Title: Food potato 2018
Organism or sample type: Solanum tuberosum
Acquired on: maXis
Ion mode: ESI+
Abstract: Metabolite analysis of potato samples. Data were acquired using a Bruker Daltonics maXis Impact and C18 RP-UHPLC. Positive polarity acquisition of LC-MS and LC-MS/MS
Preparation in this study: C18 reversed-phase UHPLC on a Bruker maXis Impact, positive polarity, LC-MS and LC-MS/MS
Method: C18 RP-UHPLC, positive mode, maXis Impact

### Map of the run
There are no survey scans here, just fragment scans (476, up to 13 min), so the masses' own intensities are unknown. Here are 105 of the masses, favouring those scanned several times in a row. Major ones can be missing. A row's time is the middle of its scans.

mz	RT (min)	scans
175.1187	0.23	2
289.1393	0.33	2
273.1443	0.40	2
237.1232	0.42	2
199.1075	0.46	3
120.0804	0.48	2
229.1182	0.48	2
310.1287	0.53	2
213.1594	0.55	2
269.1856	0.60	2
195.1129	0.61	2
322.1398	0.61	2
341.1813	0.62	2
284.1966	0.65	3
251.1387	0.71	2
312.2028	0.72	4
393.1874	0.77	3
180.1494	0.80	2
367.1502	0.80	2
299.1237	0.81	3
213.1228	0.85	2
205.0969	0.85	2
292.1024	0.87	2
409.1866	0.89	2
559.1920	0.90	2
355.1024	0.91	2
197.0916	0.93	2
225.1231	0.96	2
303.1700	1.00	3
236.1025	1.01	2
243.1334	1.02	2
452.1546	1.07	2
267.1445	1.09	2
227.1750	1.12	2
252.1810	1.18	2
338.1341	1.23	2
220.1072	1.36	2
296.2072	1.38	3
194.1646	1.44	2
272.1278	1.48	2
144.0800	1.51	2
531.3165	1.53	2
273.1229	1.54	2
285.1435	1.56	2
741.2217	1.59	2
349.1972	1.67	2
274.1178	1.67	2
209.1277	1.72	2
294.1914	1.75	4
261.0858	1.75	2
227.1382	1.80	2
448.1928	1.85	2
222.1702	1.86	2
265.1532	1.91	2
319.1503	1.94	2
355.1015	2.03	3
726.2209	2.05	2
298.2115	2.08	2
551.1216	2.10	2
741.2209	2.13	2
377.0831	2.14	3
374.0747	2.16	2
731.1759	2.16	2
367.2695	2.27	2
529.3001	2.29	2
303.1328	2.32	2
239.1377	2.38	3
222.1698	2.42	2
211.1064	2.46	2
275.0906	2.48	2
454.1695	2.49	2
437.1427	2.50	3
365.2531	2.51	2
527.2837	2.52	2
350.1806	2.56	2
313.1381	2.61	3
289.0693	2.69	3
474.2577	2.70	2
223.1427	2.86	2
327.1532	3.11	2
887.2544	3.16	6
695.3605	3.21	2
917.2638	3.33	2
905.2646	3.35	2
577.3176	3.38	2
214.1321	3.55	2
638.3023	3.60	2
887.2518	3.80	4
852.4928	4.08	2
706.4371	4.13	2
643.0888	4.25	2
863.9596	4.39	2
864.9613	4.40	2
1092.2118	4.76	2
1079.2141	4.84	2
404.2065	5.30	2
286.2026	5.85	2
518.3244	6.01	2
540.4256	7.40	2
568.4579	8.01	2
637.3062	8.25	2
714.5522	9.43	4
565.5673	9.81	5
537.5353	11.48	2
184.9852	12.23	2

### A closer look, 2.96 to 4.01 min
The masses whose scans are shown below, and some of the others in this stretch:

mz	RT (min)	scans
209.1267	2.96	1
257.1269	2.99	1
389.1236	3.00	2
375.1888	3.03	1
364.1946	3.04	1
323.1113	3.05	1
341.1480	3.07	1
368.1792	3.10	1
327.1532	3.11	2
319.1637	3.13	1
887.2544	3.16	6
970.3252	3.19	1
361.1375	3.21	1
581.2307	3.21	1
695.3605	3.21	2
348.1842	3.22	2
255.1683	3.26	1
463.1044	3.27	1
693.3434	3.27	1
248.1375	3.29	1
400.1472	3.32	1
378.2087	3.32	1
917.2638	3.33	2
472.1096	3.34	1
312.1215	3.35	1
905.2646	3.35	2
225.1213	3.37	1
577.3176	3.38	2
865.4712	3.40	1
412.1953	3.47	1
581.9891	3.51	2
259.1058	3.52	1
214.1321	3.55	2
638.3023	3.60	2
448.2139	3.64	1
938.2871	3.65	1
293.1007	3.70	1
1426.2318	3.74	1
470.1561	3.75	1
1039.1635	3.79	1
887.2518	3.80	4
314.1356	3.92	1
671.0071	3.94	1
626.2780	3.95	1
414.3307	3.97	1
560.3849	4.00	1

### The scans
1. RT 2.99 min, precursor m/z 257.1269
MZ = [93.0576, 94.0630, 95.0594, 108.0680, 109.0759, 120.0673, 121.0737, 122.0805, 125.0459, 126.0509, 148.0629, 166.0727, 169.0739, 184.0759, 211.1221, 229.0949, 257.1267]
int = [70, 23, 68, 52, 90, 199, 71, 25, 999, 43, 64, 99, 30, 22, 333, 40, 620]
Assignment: The ion is C15H17N2O2+.
Fragment ions:
  95.0594: C5H7N2+
  109.0759: C6H9N2+
  211.1221: C14H15N2+
  229.0949: C13H13N2O2+
  257.1267: C15H17N2O2+ precursor

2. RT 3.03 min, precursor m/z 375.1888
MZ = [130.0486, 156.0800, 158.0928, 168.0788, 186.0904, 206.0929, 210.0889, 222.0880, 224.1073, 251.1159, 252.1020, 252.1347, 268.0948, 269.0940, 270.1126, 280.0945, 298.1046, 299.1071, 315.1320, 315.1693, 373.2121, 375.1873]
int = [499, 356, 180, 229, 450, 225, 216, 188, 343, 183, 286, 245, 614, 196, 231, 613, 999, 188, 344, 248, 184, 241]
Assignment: Likely formula C20H26N2O5 ([M+H]+, ion C20H27N2O5+).
Fragment ions:
  130.0486: C5H8NO3+
  156.0800: C11H10N+
  168.0788: C12H10N+
  186.0904: C12H12NO+
  210.0889: C14H12NO+
  224.1073: C15H14NO+
  270.1126: C16H16NO3+
  280.0945: C17H14NO3+
  298.1046: C17H16NO4+
  315.1320: C17H19N2O4+
  315.1693: C18H23N2O3+
  375.1873: C20H27N2O5+ precursor

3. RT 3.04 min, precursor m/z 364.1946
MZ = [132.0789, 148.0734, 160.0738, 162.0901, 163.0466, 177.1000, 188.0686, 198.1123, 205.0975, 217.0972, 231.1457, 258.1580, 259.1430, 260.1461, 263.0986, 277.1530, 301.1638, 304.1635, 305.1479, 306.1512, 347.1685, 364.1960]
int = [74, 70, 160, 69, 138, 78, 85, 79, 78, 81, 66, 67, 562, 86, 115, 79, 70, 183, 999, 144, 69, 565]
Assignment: Likely formula C17H25N5O4 ([M+H]+, ion C17H26N5O4+).
Fragment ions:
  132.0789: C9H10N+
  162.0901: C10H12NO+
  198.1123: C10H16NO3+
  205.0975: C11H13N2O2+
  217.0972: C12H13N2O2+
  258.1580: C15H20N3O+
  259.1430: C15H19N2O2+
  277.1530: C15H21N2O3+
  301.1638: C16H21N4O2+
  304.1635: C16H22N3O3+
  305.1479: C16H21N2O4+
  347.1685: C17H23N4O4+
  364.1960: C17H26N5O4+ precursor

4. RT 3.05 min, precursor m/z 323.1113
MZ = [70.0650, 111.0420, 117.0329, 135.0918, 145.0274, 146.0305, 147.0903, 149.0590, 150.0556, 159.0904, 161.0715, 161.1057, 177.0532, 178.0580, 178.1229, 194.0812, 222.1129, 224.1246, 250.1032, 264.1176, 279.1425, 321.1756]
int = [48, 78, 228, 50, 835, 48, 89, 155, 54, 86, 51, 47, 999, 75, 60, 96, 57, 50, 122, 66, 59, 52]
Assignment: Likely formula C16H18O7 ([M+H]+, ion C16H19O7+). This scan alone may not settle the call.
Fragment ions:
  117.0329: C8H5O+
  145.0274: C9H5O2+
  149.0590: C9H9O2+
  177.0532: C10H9O3+

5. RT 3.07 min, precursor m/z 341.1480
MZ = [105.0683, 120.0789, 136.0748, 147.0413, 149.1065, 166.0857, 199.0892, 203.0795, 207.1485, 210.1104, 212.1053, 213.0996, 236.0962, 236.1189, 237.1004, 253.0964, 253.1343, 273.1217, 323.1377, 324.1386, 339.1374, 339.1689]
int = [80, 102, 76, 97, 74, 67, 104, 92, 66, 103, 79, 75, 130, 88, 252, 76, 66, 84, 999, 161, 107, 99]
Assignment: Best ion formula, uncertain: C19H21N2O4+.
Fragment ions:
  105.0683: C8H9+
  120.0789: C8H10N+
  136.0748: C8H10NO+
  149.1065: C9H13N2+
  166.0857: C9H12NO2+
  203.0795: C11H11N2O2+
  210.1104: C11H16NO3+
  212.1053: C14H14NO+
  213.0996: C13H13N2O+
  237.1004: C15H13N2O+
  253.0964: C15H13N2O2+
  253.1343: C16H17N2O+
  273.1217: C15H17N2O3+
  323.1377: C19H19N2O3+

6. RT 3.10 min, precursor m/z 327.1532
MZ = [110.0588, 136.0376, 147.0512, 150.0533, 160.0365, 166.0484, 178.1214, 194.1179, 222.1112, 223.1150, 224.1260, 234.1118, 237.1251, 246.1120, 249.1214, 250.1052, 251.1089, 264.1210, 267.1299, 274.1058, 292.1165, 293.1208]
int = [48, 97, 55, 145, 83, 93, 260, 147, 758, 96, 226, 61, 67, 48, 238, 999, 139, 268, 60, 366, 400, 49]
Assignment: Best ion formula, uncertain: C15H23N2O6+.
Fragment ions:
  110.0588: C6H8NO+
  136.0376: C7H6NO2+
  150.0533: C8H8NO2+
  166.0484: C8H8NO3+
  178.1214: C11H16NO+
  194.1179: C11H16NO2+
  222.1112: C12H16NO3+
  224.1260: C12H18NO3+
  234.1118: C13H16NO3+
  246.1120: C14H16NO3+
  249.1214: C13H17N2O3+
  250.1052: C13H16NO4+
  264.1210: C14H18NO4+
  274.1058: C15H16NO4+
  292.1165: C15H18NO5+

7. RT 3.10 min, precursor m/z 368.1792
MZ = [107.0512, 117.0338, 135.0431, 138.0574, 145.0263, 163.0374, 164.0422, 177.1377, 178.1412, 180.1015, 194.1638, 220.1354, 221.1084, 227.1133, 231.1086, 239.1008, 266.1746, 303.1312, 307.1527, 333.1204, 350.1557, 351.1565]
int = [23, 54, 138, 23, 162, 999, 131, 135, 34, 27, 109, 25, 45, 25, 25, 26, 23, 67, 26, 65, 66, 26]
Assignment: Best ion formula, uncertain: C17H26N3O6+. Another ion of the same compound would help confirm this.
Fragment ions:
  117.0338: C8H5O+
  135.0431: C8H7O2+
  163.0374: C9H7O3+
  177.1377: C11H17N2+
  194.1638: C11H20N3+
  221.1084: C15H13N2+
  303.1312: C16H19N2O4+

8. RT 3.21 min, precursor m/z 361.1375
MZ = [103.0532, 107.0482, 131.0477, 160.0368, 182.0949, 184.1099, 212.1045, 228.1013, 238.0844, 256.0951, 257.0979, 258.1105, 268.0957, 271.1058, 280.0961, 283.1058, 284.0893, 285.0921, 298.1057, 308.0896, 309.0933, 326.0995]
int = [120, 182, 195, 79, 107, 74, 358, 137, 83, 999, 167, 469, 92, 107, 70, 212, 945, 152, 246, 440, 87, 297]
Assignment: Likely formula C18H20N2O6 ([M+H]+, ion C18H21N2O6+). This scan alone may not settle the call.
Fragment ions:
  103.0532: C8H7+
  107.0482: C7H7O+
  131.0477: C9H7O+
  182.0949: C13H12N+
  184.1099: C13H14N+
  212.1045: C14H14NO+
  228.1013: C14H14NO2+
  238.0844: C15H12NO2+
  256.0951: C15H14NO3+
  258.1105: C15H16NO3+
  268.0957: C16H14NO3+
  271.1058: C15H15N2O3+
  280.0961: C17H14NO3+
  283.1058: C16H15N2O3+
  284.0893: C16H14NO4+
  298.1057: C17H16NO4+
  308.0896: C18H14NO4+
  326.0995: C18H16NO5+

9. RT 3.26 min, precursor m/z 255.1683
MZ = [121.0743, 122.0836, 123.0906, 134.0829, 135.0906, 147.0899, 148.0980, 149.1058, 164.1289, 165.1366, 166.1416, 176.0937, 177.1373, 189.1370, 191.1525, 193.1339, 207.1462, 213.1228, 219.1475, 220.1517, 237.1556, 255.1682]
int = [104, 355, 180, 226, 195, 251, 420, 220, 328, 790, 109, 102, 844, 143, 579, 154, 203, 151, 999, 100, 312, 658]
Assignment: Likely formula C13H22N2O3 ([M+H]+, ion C13H23N2O3+).
Fragment ions:
  121.0743: C7H9N2+
  123.0906: C7H11N2+
  135.0906: C8H11N2+
  149.1058: C9H13N2+
  164.1289: C7H18NO3+
  165.1366: C10H17N2+
  177.1373: C11H17N2+
  189.1370: C12H17N2+
  191.1525: C12H19N2+
  193.1339: C11H17N2O+
  213.1228: C10H17N2O3+
  219.1475: C13H19N2O+
  255.1682: C13H23N2O3+ precursor

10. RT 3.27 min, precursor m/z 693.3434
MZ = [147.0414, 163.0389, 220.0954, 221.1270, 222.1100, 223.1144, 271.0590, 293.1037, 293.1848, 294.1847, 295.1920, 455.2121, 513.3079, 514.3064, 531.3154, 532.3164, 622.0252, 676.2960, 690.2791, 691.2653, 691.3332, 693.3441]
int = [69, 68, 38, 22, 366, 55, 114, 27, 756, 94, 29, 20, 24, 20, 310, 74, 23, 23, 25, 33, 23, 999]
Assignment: Likely O=C(C=Cc1ccc(O)c(O)c1)NCCCN(CCCCNCCCNC(=O)CCc1ccc(O)c(O)c1)C(=O)CCc1ccc(O)c(O)c1 (C37H48N4O9, [M+H]+). Class: Phenols.
Possible structures for C37H48N4O9 [M+H]+ (probability):
  O=C(C=Cc1ccc(O)c(O)c1)NCCCN(CCCCNCCCNC(=O)CCc1ccc(O)c(O)c1)C(=O)CCc1ccc(O)c(O)c1 (73%)
  none of these (27%)
Fragment ions:
  163.0389: C9H7O3+ caffeoyl acylium
  220.0954: C12H14NO3+
  293.1848: C16H25N2O3+
  294.1847: C20H24NO+
  693.3441: C37H49N4O9+ precursor

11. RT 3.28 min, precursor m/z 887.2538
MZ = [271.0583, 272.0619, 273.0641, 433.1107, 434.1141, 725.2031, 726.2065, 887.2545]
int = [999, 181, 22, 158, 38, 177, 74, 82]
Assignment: Likely formula C42H47O21 ([M]+, ion C42H47O21+). This scan alone may not settle the call.
Possible structures for C42H47O21 [M]+ (probability):
  Pelargonidin 3-(4'''-p-coumarylrutinoside)-5-glucoside, CC1OC(OCC2OC(Oc3cc4c(OC5OC(CO)C(O)C(O)C5O)cc(O)cc4[o+]c3-c3ccc(O)cc3)C(O)C(O)C2O)C(O)C(O)C1OC(=O)C=Cc1ccc(O)cc1 (37%)
  none of these (63%)
Fragment ions:
  271.0583: C15H11O5+
  433.1107: C21H21O10+
  725.2031: C36H37O16+
  887.2545: C42H47O21+ precursor

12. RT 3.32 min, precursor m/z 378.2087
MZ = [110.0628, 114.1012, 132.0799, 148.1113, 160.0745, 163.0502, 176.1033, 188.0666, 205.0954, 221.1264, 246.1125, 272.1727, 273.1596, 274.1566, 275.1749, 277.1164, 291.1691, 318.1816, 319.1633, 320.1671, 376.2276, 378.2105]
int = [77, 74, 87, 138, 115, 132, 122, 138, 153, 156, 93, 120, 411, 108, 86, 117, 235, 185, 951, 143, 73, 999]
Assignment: Best ion formula, uncertain: C18H28N5O4+. This scan alone may not settle the call.
Fragment ions:
  114.1012: C5H12N3+
  132.0799: C9H10N+
  148.1113: C10H14N+
  160.0745: C10H10NO+
  163.0502: C8H7N2O2+
  176.1033: C6H14N3O3+
  188.0666: C6H10N3O4+
  205.0954: C11H13N2O2+
  221.1264: C12H17N2O2+
  246.1125: C14H16NO3+
  273.1596: C16H21N2O2+
  275.1749: C16H23N2O2+
  277.1164: C14H17N2O4+
  291.1691: C16H23N2O3+
  318.1816: C17H24N3O3+
  319.1633: C17H23N2O4+
  378.2105: C18H28N5O4+ precursor

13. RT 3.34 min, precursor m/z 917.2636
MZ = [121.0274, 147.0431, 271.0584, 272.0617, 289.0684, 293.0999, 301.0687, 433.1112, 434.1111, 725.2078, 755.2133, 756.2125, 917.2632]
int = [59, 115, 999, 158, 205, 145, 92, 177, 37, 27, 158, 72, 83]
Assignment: [M]+ of C43H49O22; a weak lead is Pelargonidin 3-(4'''-feruloylrutinoside)-5-glucoside, COc1cc(C=CC(=O)OC2C(C)OC(OCC3OC(Oc4cc5c(OC6OC(CO)C(O)C(O)C6O)cc(O)cc5[o+]c4-c4ccc(O)cc4)C(O)C(O)C3O)C(O)C2O)ccc1O or something close to it. Class: Flavonoids.
Possible structures for C43H49O22 [M]+ (probability):
  Pelargonidin 3-(4'''-feruloylrutinoside)-5-glucoside, COc1cc(C=CC(=O)OC2C(C)OC(OCC3OC(Oc4cc5c(OC6OC(CO)C(O)C(O)C6O)cc(O)cc5[o+]c4-c4ccc(O)cc4)C(O)C(O)C3O)C(O)C2O)ccc1O (15%)
  none of these (85%)
Fragment ions:
  121.0274: C7H5O2+
  147.0431: C9H7O2+
  271.0584: C15H11O5+
  289.0684: C15H13O6+
  293.0999: C15H17O6+
  301.0687: C16H13O6+
  433.1112: C21H21O10+
  755.2133: C37H39O17+
  917.2632: C43H49O22+ precursor

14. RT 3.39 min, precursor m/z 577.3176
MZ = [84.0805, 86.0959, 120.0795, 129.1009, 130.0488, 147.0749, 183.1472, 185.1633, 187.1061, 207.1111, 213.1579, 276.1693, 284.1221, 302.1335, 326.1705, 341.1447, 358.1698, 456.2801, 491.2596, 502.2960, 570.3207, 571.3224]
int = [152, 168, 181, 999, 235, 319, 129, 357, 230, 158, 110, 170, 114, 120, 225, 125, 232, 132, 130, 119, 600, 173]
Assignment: Fragments with one fitting formula: 147.0749 C5H11N2O3+, 86.0959 C5H12N+, 84.0805 C5H10N+. Possible markers: 86.0959 (leucine or isoleucine immonium), 84.0805 (lysine or pipecolate immonium).

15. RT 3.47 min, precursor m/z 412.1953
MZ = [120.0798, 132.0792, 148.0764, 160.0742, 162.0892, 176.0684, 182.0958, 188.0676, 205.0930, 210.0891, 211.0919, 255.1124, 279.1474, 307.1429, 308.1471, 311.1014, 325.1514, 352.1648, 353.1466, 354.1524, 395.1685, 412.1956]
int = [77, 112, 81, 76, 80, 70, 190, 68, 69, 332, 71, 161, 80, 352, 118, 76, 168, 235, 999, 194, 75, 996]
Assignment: Likely formula C21H25N5O4 ([M+H]+, ion C21H26N5O4+). Class: Carboxylic acids and derivatives.
Fragment ions:
  120.0798: C8H10N+
  132.0792: C9H10N+
  148.0764: C9H10NO+
  160.0742: C10H10NO+
  182.0958: C13H12N+
  188.0676: C6H10N3O4+
  205.0930: C6H13N4O4+
  255.1124: C15H15N2O2+
  279.1474: C18H19N2O+
  307.1429: C19H19N2O2+
  311.1014: C17H15N2O4+
  325.1514: C19H21N2O3+
  352.1648: C20H22N3O3+
  353.1466: C20H21N2O4+
  395.1685: C21H23N4O4+
  412.1956: C21H26N5O4+ precursor

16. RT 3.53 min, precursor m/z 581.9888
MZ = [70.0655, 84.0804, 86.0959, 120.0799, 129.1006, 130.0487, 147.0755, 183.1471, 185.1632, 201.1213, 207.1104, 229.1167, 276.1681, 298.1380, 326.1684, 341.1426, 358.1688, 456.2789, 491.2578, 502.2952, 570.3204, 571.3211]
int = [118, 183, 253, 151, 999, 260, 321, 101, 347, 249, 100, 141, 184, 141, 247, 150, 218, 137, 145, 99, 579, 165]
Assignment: Fragments with one fitting formula: 86.0959 C5H12N+, 84.0804 C5H10N+, 70.0655 C4H8N+. Possible markers: 86.0959 (leucine or isoleucine immonium), 84.0804 (lysine or pipecolate immonium).

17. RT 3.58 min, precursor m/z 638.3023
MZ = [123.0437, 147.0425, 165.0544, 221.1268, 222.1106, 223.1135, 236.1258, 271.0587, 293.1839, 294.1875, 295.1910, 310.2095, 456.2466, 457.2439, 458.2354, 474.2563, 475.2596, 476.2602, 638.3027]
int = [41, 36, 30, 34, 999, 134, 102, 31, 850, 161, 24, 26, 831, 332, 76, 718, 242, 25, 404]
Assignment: [M+H]+ of C34H43N3O9; best candidate, uncertain: O=C(CCc1ccc(O)c(O)c1)NCCCCN(CCCNC(=O)CCc1ccc(O)c(O)c1)C(=O)CCc1ccc(O)c(O)c1. Class: Phenols.
Possible structures for C34H43N3O9 [M+H]+ (probability):
  O=C(CCc1ccc(O)c(O)c1)NCCCCN(CCCNC(=O)CCc1ccc(O)c(O)c1)C(=O)CCc1ccc(O)c(O)c1 (59%)
  none of these (41%)
Fragment ions:
  123.0437: C7H7O2+
  222.1106: C12H16NO3+
  236.1258: C13H18NO3+
  293.1839: C16H25N2O3+
  456.2466: C25H34N3O5+
  458.2354: C22H36NO9+
  638.3027: C34H44N3O9+ precursor

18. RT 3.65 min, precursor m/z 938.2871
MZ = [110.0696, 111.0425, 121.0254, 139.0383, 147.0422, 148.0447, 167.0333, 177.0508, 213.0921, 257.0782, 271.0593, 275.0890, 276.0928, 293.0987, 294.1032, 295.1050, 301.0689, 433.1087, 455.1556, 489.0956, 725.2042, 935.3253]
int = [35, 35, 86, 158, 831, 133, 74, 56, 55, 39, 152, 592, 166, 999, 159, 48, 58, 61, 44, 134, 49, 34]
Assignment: Likely formula C42H48O23 ([M+NH4]+, ion C42H52NO23+).
Possible structures for C42H48O23 [M+NH4]+ (probability):
  CC1OC(OCC2OC(OC3=Cc4c(cc(O)cc4OC4OC(CO)C(O)C(O)C4O)OC3c3cc(O)c(O)c(O)c3)C(O)C(O)C2O)C(O)C(O)C1OC(=O)C=Cc1ccc(O)cc1 (13%)
  CC1OC(OCC2OC(OC3=Cc4c(cc(O)cc4OC4OC(CO)C(O)C(O)C4O)OC3c3cc(O)c(O)c(O)c3)C(O)C(O)C2O)C(O)C(OC(=O)C=Cc2ccc(O)cc2)C1O (4%)
  none of these (83%)
Fragment ions:
  139.0383: C7H7O3+
  147.0422: C9H7O2+
  167.0333: C8H7O4+
  213.0921: C14H13O2+
  271.0593: C15H11O5+
  275.0890: C15H15O5+
  293.0987: C15H17O6+
  301.0689: C16H13O6+

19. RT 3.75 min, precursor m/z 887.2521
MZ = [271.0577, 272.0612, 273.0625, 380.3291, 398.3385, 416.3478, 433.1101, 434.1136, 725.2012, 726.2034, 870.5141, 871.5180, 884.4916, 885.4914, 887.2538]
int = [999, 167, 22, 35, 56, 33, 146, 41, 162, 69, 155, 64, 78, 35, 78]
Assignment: Likely formula C42H47O21 ([M]+, ion C42H47O21+).
Possible structures for C42H47O21 [M]+ (probability):
  Pelargonidin 3-(4'''-p-coumarylrutinoside)-5-glucoside, CC1OC(OCC2OC(Oc3cc4c(OC5OC(CO)C(O)C(O)C5O)cc(O)cc4[o+]c3-c3ccc(O)cc3)C(O)C(O)C2O)C(O)C(O)C1OC(=O)C=Cc1ccc(O)cc1 (46%)
  none of these (54%)
Fragment ions:
  271.0577: C15H11O5+
  433.1101: C21H21O10+
  725.2012: C36H37O16+
  887.2538: C42H47O21+ precursor

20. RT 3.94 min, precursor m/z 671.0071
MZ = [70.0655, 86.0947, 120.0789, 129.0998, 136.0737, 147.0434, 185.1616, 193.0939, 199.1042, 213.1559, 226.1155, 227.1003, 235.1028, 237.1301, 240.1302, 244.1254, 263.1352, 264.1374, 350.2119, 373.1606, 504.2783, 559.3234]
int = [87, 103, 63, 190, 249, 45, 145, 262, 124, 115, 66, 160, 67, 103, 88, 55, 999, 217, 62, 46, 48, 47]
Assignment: Fragments with one fitting formula: 86.0947 C5H12N+, 70.0655 C4H8N+.

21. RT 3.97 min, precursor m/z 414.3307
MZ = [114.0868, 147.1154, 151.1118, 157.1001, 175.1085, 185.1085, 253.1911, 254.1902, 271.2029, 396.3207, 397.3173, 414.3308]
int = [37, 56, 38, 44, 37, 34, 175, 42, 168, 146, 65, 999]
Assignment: Losses from the precursor: H2O to 396.3207. Tentative formulas, best first: C22H44N3O4+ 0.78. If right, neutral C22H43N3O4, [M+H]+. Under C22H44N3O4+: fragments: 396.3207 C22H42N3O3+, 253.1911 C14H25N2O2+, 175.1085 C7H15N2O3+, 157.1001 C12H13+, 151.1118 C10H15O+, 147.1154 C11H15+.

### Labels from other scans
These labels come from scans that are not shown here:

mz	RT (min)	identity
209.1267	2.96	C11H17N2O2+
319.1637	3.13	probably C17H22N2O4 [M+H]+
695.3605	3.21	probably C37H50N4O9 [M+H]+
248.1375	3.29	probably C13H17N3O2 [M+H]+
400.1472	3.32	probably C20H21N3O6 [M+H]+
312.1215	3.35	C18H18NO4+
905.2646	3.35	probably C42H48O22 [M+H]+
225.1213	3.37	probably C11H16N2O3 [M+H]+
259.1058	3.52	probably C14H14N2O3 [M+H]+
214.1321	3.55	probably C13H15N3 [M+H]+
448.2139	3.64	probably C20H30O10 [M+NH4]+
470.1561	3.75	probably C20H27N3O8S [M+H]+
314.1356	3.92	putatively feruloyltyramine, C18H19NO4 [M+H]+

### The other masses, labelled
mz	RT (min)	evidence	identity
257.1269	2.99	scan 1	C15H17N2O2+
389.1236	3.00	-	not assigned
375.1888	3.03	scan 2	probably C20H26N2O5 [M+H]+
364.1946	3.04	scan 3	probably C17H25N5O4 [M+H]+
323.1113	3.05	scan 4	probably C16H18O7 [M+H]+
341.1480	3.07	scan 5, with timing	tentatively C19H21N2O4+, though it may just be [M+Na]+ of the molecule that gives 319.1637 (C17H22N2O4)
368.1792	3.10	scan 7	tentatively C17H26N3O6+
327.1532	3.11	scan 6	tentatively C15H23N2O6+
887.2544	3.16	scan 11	probably C42H47O21 [M]+
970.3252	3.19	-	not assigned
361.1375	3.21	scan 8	probably C18H20N2O6 [M+H]+
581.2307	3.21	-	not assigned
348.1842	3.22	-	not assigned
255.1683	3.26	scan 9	probably C13H22N2O3 [M+H]+
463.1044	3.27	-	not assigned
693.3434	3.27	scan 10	likely O=C(C=Cc1ccc(O)c(O)c1)NCCCN(CCCCNCCCNC(=O)CCc1ccc(O)c(O)c1)C(=O)CCc1ccc(O)c(O)c1, C37H48N4O9 [M+H]+
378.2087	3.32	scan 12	tentatively C18H28N5O4+
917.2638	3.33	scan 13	tentatively Pelargonidin 3-(4'''-feruloylrutinoside)-5-glucoside or an isomer, C43H49O22 [M]+
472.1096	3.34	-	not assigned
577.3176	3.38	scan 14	not assigned
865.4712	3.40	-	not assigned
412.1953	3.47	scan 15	probably C21H25N5O4 [M+H]+
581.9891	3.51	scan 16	not assigned
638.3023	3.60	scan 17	tentatively O=C(CCc1ccc(O)c(O)c1)NCCCCN(CCCNC(=O)CCc1ccc(O)c(O)c1)C(=O)CCc1ccc(O)c(O)c1, C34H43N3O9 [M+H]+
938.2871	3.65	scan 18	probably C42H48O23 [M+NH4]+
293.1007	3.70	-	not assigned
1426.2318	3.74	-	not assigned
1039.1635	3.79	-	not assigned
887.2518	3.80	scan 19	probably C42H47O21 [M]+
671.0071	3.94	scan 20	not assigned
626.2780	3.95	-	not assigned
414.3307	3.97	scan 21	not assigned
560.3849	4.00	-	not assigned